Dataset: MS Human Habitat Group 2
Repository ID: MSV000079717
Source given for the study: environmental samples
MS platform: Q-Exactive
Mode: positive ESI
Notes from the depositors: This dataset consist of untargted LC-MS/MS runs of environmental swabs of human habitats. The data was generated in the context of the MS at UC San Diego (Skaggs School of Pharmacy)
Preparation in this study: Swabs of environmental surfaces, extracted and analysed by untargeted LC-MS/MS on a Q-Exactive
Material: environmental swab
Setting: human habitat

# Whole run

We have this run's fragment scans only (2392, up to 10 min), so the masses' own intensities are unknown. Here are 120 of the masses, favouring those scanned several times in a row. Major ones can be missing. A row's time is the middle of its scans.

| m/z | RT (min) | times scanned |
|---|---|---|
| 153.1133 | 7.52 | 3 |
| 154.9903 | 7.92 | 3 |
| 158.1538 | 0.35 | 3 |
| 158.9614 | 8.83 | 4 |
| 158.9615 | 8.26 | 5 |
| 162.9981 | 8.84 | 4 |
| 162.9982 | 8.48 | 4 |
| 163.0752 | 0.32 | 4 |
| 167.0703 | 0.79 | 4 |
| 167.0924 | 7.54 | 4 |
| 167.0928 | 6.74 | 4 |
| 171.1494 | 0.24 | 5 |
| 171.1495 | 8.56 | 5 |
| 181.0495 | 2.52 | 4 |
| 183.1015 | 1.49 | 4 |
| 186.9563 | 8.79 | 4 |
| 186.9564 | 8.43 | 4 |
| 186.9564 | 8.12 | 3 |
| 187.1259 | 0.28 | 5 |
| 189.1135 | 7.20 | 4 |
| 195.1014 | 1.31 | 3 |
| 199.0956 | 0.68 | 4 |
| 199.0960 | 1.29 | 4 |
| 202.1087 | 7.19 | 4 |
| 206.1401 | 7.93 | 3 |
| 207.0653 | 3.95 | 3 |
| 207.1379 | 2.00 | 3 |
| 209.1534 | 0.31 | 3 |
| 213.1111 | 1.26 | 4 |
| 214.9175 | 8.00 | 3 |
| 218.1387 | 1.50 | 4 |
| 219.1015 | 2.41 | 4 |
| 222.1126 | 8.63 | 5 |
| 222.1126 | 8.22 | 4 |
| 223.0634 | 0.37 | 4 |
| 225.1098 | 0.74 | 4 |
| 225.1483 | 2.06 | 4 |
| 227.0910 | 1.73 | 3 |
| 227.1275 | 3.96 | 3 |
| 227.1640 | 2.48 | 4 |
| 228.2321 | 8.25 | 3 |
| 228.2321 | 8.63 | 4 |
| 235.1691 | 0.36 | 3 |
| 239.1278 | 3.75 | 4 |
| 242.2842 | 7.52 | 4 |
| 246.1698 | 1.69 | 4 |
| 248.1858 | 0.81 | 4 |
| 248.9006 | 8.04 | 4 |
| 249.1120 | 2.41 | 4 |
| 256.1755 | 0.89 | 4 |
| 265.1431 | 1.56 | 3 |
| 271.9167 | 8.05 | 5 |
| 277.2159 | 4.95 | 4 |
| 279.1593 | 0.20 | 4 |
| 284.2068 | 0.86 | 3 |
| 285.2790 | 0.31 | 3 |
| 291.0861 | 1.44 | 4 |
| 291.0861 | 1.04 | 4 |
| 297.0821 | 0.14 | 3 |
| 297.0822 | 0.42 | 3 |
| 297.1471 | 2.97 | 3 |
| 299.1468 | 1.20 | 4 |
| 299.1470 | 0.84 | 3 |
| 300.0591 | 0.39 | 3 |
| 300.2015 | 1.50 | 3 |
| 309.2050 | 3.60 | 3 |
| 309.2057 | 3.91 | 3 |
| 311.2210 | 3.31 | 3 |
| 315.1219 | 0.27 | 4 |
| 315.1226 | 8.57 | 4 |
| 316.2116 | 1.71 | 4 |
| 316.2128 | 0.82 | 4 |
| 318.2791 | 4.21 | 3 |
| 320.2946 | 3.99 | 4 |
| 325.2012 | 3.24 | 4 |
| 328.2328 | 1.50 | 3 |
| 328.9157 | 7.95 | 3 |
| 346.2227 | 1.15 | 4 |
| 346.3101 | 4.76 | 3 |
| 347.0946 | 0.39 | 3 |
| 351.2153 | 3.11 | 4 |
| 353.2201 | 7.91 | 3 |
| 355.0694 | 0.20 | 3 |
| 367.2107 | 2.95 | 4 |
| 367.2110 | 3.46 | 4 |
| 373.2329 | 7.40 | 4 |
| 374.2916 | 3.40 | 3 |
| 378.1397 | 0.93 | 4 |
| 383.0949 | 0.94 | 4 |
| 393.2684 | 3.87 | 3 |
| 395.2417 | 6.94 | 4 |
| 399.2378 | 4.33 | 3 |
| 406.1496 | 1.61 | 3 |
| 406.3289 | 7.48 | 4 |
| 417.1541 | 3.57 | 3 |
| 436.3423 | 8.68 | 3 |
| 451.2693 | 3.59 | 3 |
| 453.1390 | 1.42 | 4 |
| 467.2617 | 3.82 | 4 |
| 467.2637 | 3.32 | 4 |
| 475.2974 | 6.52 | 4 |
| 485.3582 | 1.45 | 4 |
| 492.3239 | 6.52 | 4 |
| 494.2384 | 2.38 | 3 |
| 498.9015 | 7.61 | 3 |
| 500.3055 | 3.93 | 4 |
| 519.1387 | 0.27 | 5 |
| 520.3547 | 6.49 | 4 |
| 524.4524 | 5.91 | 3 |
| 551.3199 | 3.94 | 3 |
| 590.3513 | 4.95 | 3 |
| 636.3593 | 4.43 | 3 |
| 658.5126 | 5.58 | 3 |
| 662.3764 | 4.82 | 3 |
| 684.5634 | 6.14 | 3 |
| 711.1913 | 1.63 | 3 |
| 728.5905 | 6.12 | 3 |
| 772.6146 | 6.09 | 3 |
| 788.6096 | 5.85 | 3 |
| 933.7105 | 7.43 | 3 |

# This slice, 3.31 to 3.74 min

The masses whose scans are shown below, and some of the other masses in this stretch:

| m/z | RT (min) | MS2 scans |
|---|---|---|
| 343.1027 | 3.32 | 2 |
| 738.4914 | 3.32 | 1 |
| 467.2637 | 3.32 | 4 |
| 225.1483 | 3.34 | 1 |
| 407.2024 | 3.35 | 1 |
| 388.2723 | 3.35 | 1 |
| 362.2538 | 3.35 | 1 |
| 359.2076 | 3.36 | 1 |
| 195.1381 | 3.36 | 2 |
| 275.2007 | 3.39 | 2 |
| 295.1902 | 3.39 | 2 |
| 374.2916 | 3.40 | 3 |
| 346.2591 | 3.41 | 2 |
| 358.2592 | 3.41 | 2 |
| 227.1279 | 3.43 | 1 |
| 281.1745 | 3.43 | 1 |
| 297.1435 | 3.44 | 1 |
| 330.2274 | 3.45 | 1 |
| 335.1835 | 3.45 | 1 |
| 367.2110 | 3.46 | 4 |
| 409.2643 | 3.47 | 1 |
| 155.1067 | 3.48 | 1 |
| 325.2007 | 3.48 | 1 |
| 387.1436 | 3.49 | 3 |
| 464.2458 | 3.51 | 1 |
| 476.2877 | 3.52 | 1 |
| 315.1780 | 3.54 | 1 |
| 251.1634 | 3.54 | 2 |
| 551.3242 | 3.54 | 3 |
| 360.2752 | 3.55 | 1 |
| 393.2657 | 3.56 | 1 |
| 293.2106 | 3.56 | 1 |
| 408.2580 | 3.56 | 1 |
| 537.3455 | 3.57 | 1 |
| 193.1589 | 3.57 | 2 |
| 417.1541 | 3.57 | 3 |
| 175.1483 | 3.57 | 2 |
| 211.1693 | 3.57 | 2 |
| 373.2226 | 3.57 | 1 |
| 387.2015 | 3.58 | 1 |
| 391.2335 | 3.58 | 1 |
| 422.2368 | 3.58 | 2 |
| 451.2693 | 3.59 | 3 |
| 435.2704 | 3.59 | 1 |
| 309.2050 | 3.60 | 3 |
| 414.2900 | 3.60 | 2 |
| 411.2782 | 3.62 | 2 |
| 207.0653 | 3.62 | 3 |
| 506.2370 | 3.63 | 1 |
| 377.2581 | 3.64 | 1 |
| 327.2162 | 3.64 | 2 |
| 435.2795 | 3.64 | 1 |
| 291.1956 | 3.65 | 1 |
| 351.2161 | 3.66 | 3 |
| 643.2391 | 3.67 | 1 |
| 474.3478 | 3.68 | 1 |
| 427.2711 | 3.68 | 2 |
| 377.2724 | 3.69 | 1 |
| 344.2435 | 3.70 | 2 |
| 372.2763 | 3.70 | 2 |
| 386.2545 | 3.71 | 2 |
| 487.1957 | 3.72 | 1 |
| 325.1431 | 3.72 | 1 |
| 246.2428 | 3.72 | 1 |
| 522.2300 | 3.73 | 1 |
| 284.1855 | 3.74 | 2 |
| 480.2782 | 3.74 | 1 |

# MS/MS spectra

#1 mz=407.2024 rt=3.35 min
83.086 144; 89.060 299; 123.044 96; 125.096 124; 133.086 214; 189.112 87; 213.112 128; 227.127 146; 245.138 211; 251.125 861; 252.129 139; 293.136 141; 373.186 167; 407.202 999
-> Ion formula probably C20H32NaO7+. This scan alone may not settle the call. Confidence 0.70.
Annotated peaks:
m/z 83.086 C6H11+
m/z 89.060 C4H9O2+
m/z 123.044 C7H7O2+
m/z 133.086 C6H13O3+
m/z 189.112 C9H17O4+
m/z 213.112 C11H17O4+
m/z 227.127 C12H19O4+
m/z 245.138 C12H21O5+
m/z 251.125 C12H20NaO4+
m/z 293.136 C14H22NaO5+
m/z 407.202 precursor

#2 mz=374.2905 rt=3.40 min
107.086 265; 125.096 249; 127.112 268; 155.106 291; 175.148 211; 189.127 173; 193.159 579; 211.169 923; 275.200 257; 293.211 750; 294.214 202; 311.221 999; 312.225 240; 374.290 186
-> Ion formula probably C20H40NO5+. This spectrum alone may not be enough to confirm it. Confidence 0.60.
Annotated peaks:
m/z 107.086 C8H11+
m/z 127.112 C8H15O+
m/z 155.106 C9H15O2+
m/z 175.148 C13H19+
m/z 189.127 C13H17O+
m/z 193.159 C13H21O+
m/z 211.169 C13H23O2+
m/z 275.200 C18H27O2+
m/z 293.211 C18H29O3+
m/z 311.221 C18H31O4+
m/z 374.290 precursor

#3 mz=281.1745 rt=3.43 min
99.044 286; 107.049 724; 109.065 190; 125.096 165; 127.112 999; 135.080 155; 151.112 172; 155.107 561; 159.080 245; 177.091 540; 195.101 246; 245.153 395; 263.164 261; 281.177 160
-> Ion formula C16H25O4+; adduct and structure open. Confidence 1.00.
Annotated peaks:
m/z 99.044 C5H7O2+
m/z 107.049 C7H7O+
m/z 109.065 C7H9O+
m/z 127.112 C8H15O+
m/z 135.080 C9H11O+
m/z 151.112 C10H15O+
m/z 155.107 C9H15O2+
m/z 177.091 C11H13O2+
m/z 195.101 C11H15O3+ (C5H10O lost)
m/z 245.153 C16H21O2+ (2 H2O lost)
m/z 263.164 C16H23O3+ (H2O lost)
m/z 281.177 precursor

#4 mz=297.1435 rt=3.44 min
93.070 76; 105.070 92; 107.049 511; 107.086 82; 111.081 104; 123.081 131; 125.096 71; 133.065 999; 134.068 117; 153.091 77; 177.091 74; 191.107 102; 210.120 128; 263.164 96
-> Fragments with one fitting formula: 111.081 C7H11O+, 107.086 C8H11+, 107.049 C7H7O+, 105.070 C8H9+, 93.070 C7H9+. Ranked ion formulas (unconfirmed): C14H21N2O5+, score 0.20.

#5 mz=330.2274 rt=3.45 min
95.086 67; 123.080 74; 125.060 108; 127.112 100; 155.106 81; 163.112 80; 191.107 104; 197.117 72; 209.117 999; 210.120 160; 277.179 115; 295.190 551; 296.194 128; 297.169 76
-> Likely formula C17H28O5 ([M+NH4]+, ion C17H32NO5+). Some main peaks are unassigned, so the spectrum may be mixed.

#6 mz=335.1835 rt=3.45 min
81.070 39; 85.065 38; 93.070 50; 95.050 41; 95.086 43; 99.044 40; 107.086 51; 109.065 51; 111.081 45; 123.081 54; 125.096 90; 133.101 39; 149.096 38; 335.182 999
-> Comes out with scan 5, and the two masses fit one molecule, C17H28O5, as [M+NH4]+ there and [M+Na]+ here. The ion is then C17H28NaO5+.
Annotated peaks:
m/z 81.070 C6H9+
m/z 85.065 C5H9O+
m/z 93.070 C7H9+
m/z 95.050 C6H7O+
m/z 95.086 C7H11+
m/z 99.044 C5H7O2+
m/z 107.086 C8H11+
m/z 109.065 C7H9O+
m/z 111.081 C7H11O+
m/z 133.101 C10H13+
m/z 149.096 C10H13O+
m/z 335.182 precursor

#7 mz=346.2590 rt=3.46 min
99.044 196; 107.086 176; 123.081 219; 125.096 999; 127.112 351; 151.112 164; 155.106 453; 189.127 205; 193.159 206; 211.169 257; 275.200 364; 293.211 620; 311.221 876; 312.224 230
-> Likely formula C18H32O5 ([M+NH4]+, ion C18H36NO5+). Confidence 0.90.
Annotated peaks:
m/z 99.044 C5H7O2+
m/z 107.086 C8H11+
m/z 127.112 C8H15O+
m/z 151.112 C10H15O+
m/z 155.106 C9H15O2+
m/z 189.127 C13H17O+
m/z 211.169 C13H23O2+
m/z 275.200 C18H27O2+
m/z 293.211 C18H29O3+ (2 H2O + NH3 lost)
m/z 311.221 C18H31O4+ (H2O + NH3 lost)

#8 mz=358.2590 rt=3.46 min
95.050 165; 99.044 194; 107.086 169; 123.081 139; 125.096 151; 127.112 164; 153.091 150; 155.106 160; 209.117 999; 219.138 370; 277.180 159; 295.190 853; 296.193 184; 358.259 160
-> Ion formula probably C19H36NO5+. This scan alone may not settle the call. Confidence 0.74.
Annotated peaks:
m/z 95.050 C6H7O+
m/z 99.044 C5H7O2+
m/z 107.086 C8H11+
m/z 127.112 C8H15O+
m/z 153.091 C9H13O2+
m/z 155.106 C9H15O2+
m/z 277.180 C17H25O3+
m/z 295.190 C17H27O4+
m/z 358.259 precursor

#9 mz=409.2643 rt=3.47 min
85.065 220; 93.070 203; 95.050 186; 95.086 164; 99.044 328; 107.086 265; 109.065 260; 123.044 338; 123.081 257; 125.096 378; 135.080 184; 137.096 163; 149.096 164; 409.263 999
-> Fragments with one fitting formula: 149.096 C10H13O+, 137.096 C9H13O+, 135.080 C9H11O+, 123.044 C7H7O2+, 109.065 C7H9O+, 107.086 C8H11+, 99.044 C5H7O2+, 95.086 C7H11+, 95.050 C6H7O+, 93.070 C7H9+, 85.065 C5H9O+.

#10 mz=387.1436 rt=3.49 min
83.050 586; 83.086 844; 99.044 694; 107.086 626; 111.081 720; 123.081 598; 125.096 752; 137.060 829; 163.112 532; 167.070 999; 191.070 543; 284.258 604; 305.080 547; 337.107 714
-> Ion formula probably C21H23O7+. Confidence 0.60.
Annotated peaks:
m/z 83.050 C5H7O+
m/z 83.086 C6H11+
m/z 99.044 C5H7O2+
m/z 107.086 C8H11+
m/z 111.081 C7H11O+
m/z 137.060 C8H9O2+
m/z 163.112 C11H15O+
m/z 167.070 C9H11O3+
m/z 191.070 C11H11O3+
m/z 305.080 C19H13O4+
m/z 337.107 C20H17O5+

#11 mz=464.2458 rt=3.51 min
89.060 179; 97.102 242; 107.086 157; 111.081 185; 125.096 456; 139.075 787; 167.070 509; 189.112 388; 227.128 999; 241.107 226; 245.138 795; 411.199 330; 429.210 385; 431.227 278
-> Mass differences fit H2O + NH3 to 429.210. Fragments with one fitting formula: 111.081 C7H11O+, 107.086 C8H11+, 97.102 C7H13+, 89.060 C4H9O2+. Possible markers: 89.060 (polyethylene glycol unit). Ranked ion formulas (unconfirmed): C25H38NO5S+, score 0.35.

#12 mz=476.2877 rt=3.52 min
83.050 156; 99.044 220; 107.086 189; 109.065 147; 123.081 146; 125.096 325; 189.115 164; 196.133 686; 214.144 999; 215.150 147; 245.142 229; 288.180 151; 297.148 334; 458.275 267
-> Likely formula C23H41NO9 ([M+H]+, ion C23H42NO9+). Confidence 0.78.
Ranked candidates for C23H41NO9 [M+H]+:
O=C(O)CCCCCCCC(=O)OCC(O)COC(=O)CCCCCCCC(=O)NCCO (in silico) 14%
something else 86%
Annotated peaks:
m/z 99.044 C5H7O2+
m/z 107.086 C8H11+
m/z 109.065 C7H9O+
m/z 189.115 C12H15NO+•
m/z 196.133 C11H18NO2+
m/z 214.144 C11H20NO3+
m/z 245.142 C15H19NO2+•
m/z 288.180 C14H26NO5+
m/z 458.275 C23H40NO8+ (H2O lost)

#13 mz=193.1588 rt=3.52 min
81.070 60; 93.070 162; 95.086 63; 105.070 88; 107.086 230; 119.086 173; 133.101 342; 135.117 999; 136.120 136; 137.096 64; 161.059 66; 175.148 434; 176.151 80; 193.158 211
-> Likely formula C13H20O ([M+H]+, ion C13H21O+). Confidence 0.80.
Ranked candidates for C13H20O [M+H]+:
Ionone, CC(=O)C=CC1C(C)=CCCC1(C)C 10%
1-(3-methyl-6-prop-1-en-2-ylcyclohex-2-en-1-yl)propan-2-one, C=C(C)C1CCC(C)=CC1CC(C)=O 5%
pseudoionone, CC(=O)C=CC=C(C)CCC=C(C)C 4%
something else 81%
Annotated peaks:
m/z 81.070 C6H9+
m/z 93.070 C7H9+
m/z 95.086 C7H11+ (C6H10O lost)
m/z 105.070 C8H9+ (C5H12O lost)
m/z 107.086 C8H11+ (C5H10O lost)
m/z 119.086 C9H11+ (C4H10O lost)
m/z 133.101 C10H13+ (C3H8O lost)
m/z 135.117 C10H15+ (C3H6O lost)
m/z 137.096 C9H13O+ (C4H8 lost)
m/z 175.148 C13H19+ (H2O lost)
m/z 193.158 precursor

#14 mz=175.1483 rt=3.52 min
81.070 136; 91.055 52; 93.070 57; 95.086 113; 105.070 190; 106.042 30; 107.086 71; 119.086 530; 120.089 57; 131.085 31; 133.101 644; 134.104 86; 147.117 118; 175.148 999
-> Comes out with scan 13, and the two masses fit one molecule, C13H20O, as [M+H]+ there and [M+H-H2O]+ here. So this ion is probably C13H19+.
Ranked candidates for C13H20O [M+H-H2O]+:
2,5,5-trimethyl-1,3,6,7-tetrahydronaphthalen-2-ol, CC1(O)CC=C2C(=CCCC2(C)C)C1 12%
CC1=CC2=CC(O)CC(C)(C)C2CC1 (in silico) 3%
something else 85%
Annotated peaks:
m/z 81.070 C6H9+ (C7H10 lost)
m/z 91.055 C7H7+ (C6H12 lost)
m/z 93.070 C7H9+ (C6H10 lost)
m/z 95.086 C7H11+ (C6H8 lost)
m/z 105.070 C8H9+ (C5H10 lost)
m/z 107.086 C8H11+ (C5H8 lost)
m/z 119.086 C9H11+ (C4H8 lost)
m/z 131.085 C10H11+ (C3H8 lost)
m/z 133.101 C10H13+ (C3H6 lost)
m/z 147.117 C11H15+ (C2H4 lost)
m/z 175.148 precursor

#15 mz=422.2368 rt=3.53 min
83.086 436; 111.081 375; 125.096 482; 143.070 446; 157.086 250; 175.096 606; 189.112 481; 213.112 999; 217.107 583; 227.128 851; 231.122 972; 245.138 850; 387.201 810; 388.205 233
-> Ion formula probably C19H36NO9+.
Annotated peaks:
m/z 83.086 C6H11+
m/z 111.081 C7H11O+
m/z 143.070 C7H11O3+
m/z 157.086 C8H13O3+
m/z 175.096 C8H15O4+
m/z 189.112 C9H17O4+
m/z 213.112 C11H17O4+
m/z 217.107 C10H17O5+
m/z 227.128 C12H19O4+
m/z 231.122 C11H19O5+
m/z 245.138 C12H21O5+
m/z 387.201 C19H31O8+ (H2O + NH3 lost)

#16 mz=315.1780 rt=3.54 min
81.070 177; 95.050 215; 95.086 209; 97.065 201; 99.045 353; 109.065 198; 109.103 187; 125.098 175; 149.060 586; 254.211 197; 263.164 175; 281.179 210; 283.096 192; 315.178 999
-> Tentatively Octyl beta-D-glucopyranoside, CCCCCCCCOC1OC(CO)C(O)C(O)C1O or a related isomer (C14H28O6, [M+Na]+). Another ion of the same compound would help confirm this. Confidence 0.58.
Annotated peaks:
m/z 81.070 C6H9+
m/z 95.050 C6H7O+
m/z 95.086 C7H11+
m/z 97.065 C6H9O+
m/z 99.045 C5H7O2+
m/z 109.065 C7H9O+
m/z 149.060 C9H9O2+
m/z 315.178 precursor

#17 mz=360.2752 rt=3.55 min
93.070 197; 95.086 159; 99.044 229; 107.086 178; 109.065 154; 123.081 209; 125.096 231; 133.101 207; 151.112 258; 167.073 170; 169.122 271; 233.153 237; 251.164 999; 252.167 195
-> Ion formula probably C19H38NO5+. This spectrum alone may not be enough to confirm it. Confidence 0.51.
Annotated peaks:
m/z 93.070 C7H9+
m/z 95.086 C7H11+
m/z 99.044 C5H7O2+
m/z 107.086 C8H11+
m/z 109.065 C7H9O+
m/z 133.101 C10H13+
m/z 151.112 C10H15O+
m/z 169.122 C10H17O2+

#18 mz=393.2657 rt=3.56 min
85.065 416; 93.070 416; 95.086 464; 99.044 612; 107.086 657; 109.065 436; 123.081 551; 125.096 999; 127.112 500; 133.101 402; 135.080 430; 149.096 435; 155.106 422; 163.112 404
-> Fragments with one fitting formula: 163.112 C11H15O+, 149.096 C10H13O+, 135.080 C9H11O+, 133.101 C10H13+, 127.112 C8H15O+, 109.065 C7H9O+, 107.086 C8H11+, 99.044 C5H7O2+, 95.086 C7H11+, 93.070 C7H9+, 85.065 C5H9O+. Ranked ion formulas (unconfirmed): C20H41O5S+, score 0.45.

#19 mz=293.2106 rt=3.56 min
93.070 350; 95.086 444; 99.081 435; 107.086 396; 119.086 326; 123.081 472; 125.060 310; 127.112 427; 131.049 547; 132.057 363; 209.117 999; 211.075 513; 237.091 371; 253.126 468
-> Likely formula C18H28O3 ([M+H]+, ion C18H29O3+). Confidence 0.71.
Annotated peaks:
m/z 93.070 C7H9+
m/z 95.086 C7H11+
m/z 99.081 C6H11O+
m/z 107.086 C8H11+
m/z 119.086 C9H11+
m/z 125.060 C7H9O2+
m/z 127.112 C8H15O+
m/z 131.049 C9H7O+
m/z 132.057 C9H8O+•
m/z 209.117 C12H17O3+ (C6H12 lost)

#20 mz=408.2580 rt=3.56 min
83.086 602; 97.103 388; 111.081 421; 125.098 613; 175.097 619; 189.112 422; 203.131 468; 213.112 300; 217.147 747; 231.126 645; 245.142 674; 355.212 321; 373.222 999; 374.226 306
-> Ion formula C19H38NO8+; adduct and structure open. Confidence 0.99.
Annotated peaks:
m/z 83.086 C6H11+
m/z 111.081 C7H11O+
m/z 175.097 C8H15O4+
m/z 189.112 C9H17O4+
m/z 203.131 C13H17NO+•
m/z 213.112 C11H17O4+
m/z 217.147 C14H19NO+•
m/z 355.212 C19H31O6+ (2 H2O + NH3 lost)
m/z 373.222 C19H33O7+ (H2O + NH3 lost)

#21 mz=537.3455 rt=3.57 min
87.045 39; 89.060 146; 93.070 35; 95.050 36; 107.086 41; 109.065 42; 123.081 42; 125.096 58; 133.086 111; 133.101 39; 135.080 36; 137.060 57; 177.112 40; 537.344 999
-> Fragments with one fitting formula: 133.101 C10H13+, 133.086 C6H13O3+, 109.065 C7H9O+, 107.086 C8H11+, 95.050 C6H7O+, 93.070 C7H9+, 89.060 C4H9O2+, 87.045 C4H7O2+. Possible markers: 133.086 (polyethylene glycol unit), 89.060 (polyethylene glycol unit). Ranked ion formulas (unconfirmed): C27H53O8S+, score 0.12.

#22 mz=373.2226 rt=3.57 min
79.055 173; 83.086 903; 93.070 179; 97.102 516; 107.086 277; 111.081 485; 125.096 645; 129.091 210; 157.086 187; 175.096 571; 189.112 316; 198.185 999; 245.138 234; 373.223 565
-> Ion formula C19H33O7+; adduct and structure open. Another ion of the same compound would help confirm this. Confidence 0.95.
Annotated peaks:
m/z 79.055 C6H7+
m/z 83.086 C6H11+
m/z 93.070 C7H9+
m/z 97.102 C7H13+
m/z 107.086 C8H11+
m/z 111.081 C7H11O+
m/z 129.091 C7H13O2+
m/z 157.086 C8H13O3+
m/z 175.096 C8H15O4+
m/z 189.112 C9H17O4+
m/z 245.138 C12H21O5+
m/z 373.223 precursor

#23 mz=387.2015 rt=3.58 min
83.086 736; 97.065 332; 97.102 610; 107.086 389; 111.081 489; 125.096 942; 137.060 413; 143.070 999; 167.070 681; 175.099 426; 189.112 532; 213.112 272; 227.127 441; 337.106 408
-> Ranked ion formulas (unconfirmed): C19H31O8+, score 0.81. Assuming C19H31O8+: assigned ions: 227.127 C12H19O4+, 213.112 C11H17O4+, 189.112 C9H17O4+, 167.070 C9H11O3+, 143.070 C7H11O3+, 137.060 C8H9O2+, 111.081 C7H11O+, 107.086 C8H11+, 97.102 C7H13+, 97.065 C6H9O+, 83.086 C6H11+.

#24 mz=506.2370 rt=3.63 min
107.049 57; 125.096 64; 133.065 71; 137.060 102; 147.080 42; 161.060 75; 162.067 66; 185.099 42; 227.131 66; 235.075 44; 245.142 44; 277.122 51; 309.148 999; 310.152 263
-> Likely formula C26H32O9 ([M+NH4]+, ion C26H36NO9+). Confidence 0.96.
Annotated peaks:
m/z 107.049 C7H7O+
m/z 133.065 C9H9O+
m/z 137.060 C8H9O2+
m/z 147.080 C10H11O+
m/z 161.060 C10H9O2+
m/z 235.075 C16H11O2+
m/z 277.122 C19H17O2+
m/z 309.148 C20H21O3+

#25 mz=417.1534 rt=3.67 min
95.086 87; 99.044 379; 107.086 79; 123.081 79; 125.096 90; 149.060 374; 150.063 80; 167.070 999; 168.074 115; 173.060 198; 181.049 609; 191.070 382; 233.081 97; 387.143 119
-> Ion formula C22H25O8+; adduct and structure open. Confidence 0.96.
Annotated peaks:
m/z 95.086 C7H11+
m/z 99.044 C5H7O2+
m/z 107.086 C8H11+
m/z 149.060 C9H9O2+
m/z 167.070 C9H11O3+
m/z 173.060 C11H9O2+
m/z 181.049 C9H9O4+
m/z 191.070 C11H11O3+
m/z 233.081 C13H13O4+
m/z 387.143 C21H23O7+ (CH2O lost)

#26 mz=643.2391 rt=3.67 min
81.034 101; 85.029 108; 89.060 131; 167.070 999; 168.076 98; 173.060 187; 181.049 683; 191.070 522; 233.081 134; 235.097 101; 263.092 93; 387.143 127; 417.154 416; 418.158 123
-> Likely formula C33H38O13 ([M+H]+, ion C33H39O13+). Confidence 0.89.
Annotated peaks:
m/z 81.034 C5H5O+
m/z 85.029 C4H5O2+
m/z 89.060 C4H9O2+
m/z 167.070 C9H11O3+
m/z 173.060 C11H9O2+
m/z 181.049 C9H9O4+
m/z 191.070 C11H11O3+
m/z 233.081 C13H13O4+
m/z 235.097 C13H15O4+
m/z 263.092 C14H15O5+
m/z 387.143 C21H23O7+
m/z 417.154 C22H25O8+

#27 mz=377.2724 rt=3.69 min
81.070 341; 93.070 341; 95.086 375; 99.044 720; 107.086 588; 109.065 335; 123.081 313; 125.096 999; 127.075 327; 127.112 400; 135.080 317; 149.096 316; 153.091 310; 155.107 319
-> Level 4: C20H40O4S | [M+H]+.
Annotated peaks:
m/z 81.070 C6H9+
m/z 93.070 C7H9+
m/z 95.086 C7H11+
m/z 99.044 C5H7O2+
m/z 107.086 C8H11+
m/z 109.065 C7H9O+
m/z 127.075 C7H11O2+
m/z 127.112 C8H15O+
m/z 135.080 C9H11O+
m/z 149.096 C10H13O+
m/z 153.091 C9H13O2+
m/z 155.107 C9H15O2+

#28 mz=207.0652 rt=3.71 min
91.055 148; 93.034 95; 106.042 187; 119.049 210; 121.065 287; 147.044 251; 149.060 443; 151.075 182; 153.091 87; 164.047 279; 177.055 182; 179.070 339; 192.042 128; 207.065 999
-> Ion formula C11H11O4+; adduct and structure open. Confidence 1.00.
Annotated peaks:
m/z 91.055 C7H7+
m/z 93.034 C6H5O+
m/z 106.042 C7H6O+•
m/z 119.049 C8H7O+ (C3H4O3 lost)
m/z 121.065 C8H9O+ (C3H2O3 lost)
m/z 147.044 C9H7O2+ (C2H4O2 lost)
m/z 149.060 C9H9O2+ (C2H2O2 lost)
m/z 151.075 C9H11O2+ (C2O2 lost)
m/z 164.047 C9H8O3+•
m/z 177.055 C10H9O3+ (CH2O lost)
m/z 179.070 C10H11O3+ (CO lost)
m/z 192.042 C10H8O4+•
m/z 207.065 precursor

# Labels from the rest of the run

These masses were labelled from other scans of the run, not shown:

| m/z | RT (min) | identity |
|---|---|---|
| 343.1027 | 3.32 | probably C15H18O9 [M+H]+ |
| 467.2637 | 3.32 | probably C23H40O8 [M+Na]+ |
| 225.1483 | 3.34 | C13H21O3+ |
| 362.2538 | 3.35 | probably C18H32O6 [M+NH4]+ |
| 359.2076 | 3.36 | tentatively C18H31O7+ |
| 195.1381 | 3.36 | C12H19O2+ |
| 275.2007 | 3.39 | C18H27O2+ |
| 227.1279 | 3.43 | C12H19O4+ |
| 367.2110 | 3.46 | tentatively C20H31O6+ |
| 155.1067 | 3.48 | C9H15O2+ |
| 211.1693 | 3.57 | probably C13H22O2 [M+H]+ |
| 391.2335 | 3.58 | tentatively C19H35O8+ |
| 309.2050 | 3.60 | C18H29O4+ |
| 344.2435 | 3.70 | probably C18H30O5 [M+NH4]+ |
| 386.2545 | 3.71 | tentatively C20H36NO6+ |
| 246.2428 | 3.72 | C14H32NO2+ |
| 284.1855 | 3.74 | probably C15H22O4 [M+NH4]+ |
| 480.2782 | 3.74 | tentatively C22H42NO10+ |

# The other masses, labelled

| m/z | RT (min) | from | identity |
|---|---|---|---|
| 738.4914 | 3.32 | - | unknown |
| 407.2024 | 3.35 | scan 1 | tentatively C20H32NaO7+ |
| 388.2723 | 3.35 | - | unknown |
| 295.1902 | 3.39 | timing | probably [M+H-H2O]+ of the molecule that gives 330.2274 (C17H28O5) |
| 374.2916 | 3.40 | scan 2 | tentatively C20H40NO5+ |
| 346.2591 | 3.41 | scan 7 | probably C18H32O5 [M+NH4]+ |
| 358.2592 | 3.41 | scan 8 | tentatively C19H36NO5+ |
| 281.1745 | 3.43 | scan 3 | C16H25O4+ |
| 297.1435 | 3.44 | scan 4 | unknown |
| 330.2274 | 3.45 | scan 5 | probably C17H28O5 [M+NH4]+ (the spectrum may be mixed) |
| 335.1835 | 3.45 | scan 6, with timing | probably [M+Na]+ of the molecule that gives 330.2274 (C17H28O5) |
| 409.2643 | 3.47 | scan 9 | unknown |
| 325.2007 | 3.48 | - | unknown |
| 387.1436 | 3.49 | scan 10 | tentatively C21H23O7+ |
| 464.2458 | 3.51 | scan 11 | unknown |
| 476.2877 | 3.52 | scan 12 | probably C23H41NO9 [M+H]+ |
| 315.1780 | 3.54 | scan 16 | tentatively Octyl beta-D-glucopyranoside or an isomer, C14H28O6 [M+Na]+, usually a lab contaminant |
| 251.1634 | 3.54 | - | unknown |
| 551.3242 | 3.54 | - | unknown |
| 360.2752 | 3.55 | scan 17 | tentatively C19H38NO5+ |
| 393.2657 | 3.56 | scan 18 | unknown |
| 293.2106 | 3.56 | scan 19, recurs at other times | probably C18H28O3 [M+H]+ (perhaps background, or a peak's tail) |
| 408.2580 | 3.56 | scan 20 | C19H38NO8+ |
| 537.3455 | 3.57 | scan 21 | unknown |
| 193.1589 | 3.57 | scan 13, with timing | probably [M+H-H2O]+ of the molecule that gives 211.1693 (C13H22O2) |
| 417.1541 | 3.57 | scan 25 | C22H25O8+ |
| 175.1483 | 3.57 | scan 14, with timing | probably [M+H-2H2O]+ of the molecule that gives 211.1693 (C13H22O2) |
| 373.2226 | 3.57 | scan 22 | probably C19H33O7+ |
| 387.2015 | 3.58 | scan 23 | unknown |
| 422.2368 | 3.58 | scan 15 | tentatively C19H36NO9+ |
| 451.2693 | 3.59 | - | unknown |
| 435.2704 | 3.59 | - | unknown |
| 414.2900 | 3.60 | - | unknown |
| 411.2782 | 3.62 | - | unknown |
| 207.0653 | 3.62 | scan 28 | C11H11O4+ |
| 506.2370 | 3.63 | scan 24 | probably C26H32O9 [M+NH4]+ |
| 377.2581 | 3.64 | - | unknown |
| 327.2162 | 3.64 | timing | probably [M+H]+ of the molecule that gives 344.2435 (C18H30O5) |
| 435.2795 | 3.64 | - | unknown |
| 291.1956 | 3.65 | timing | probably [M+H-2H2O]+ of the molecule that gives 344.2435 (C18H30O5) |
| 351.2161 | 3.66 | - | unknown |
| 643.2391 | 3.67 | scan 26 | probably C33H38O13 [M+H]+ |
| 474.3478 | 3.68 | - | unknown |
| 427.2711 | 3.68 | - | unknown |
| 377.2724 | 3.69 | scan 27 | probably C20H40O4S [M+H]+ |
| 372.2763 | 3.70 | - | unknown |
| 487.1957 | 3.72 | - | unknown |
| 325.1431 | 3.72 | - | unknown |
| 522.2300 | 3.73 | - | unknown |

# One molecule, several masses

- At 3.45 min, 3 masses probably come from one molecule, C17H28O5: 330.2274 [M+NH4]+, 335.1835 [M+Na]+ and 295.1902 [M+H-H2O]+.
- At 3.57 min, 3 masses probably come from one molecule, C13H22O2: 211.1693 [M+H]+, 193.1589 [M+H-H2O]+ and 175.1483 [M+H-2H2O]+.
- At 3.70 min, 3 masses probably come from one molecule, C18H30O5: 344.2435 [M+NH4]+, 327.2162 [M+H]+ and 291.1956 [M+H-2H2O]+.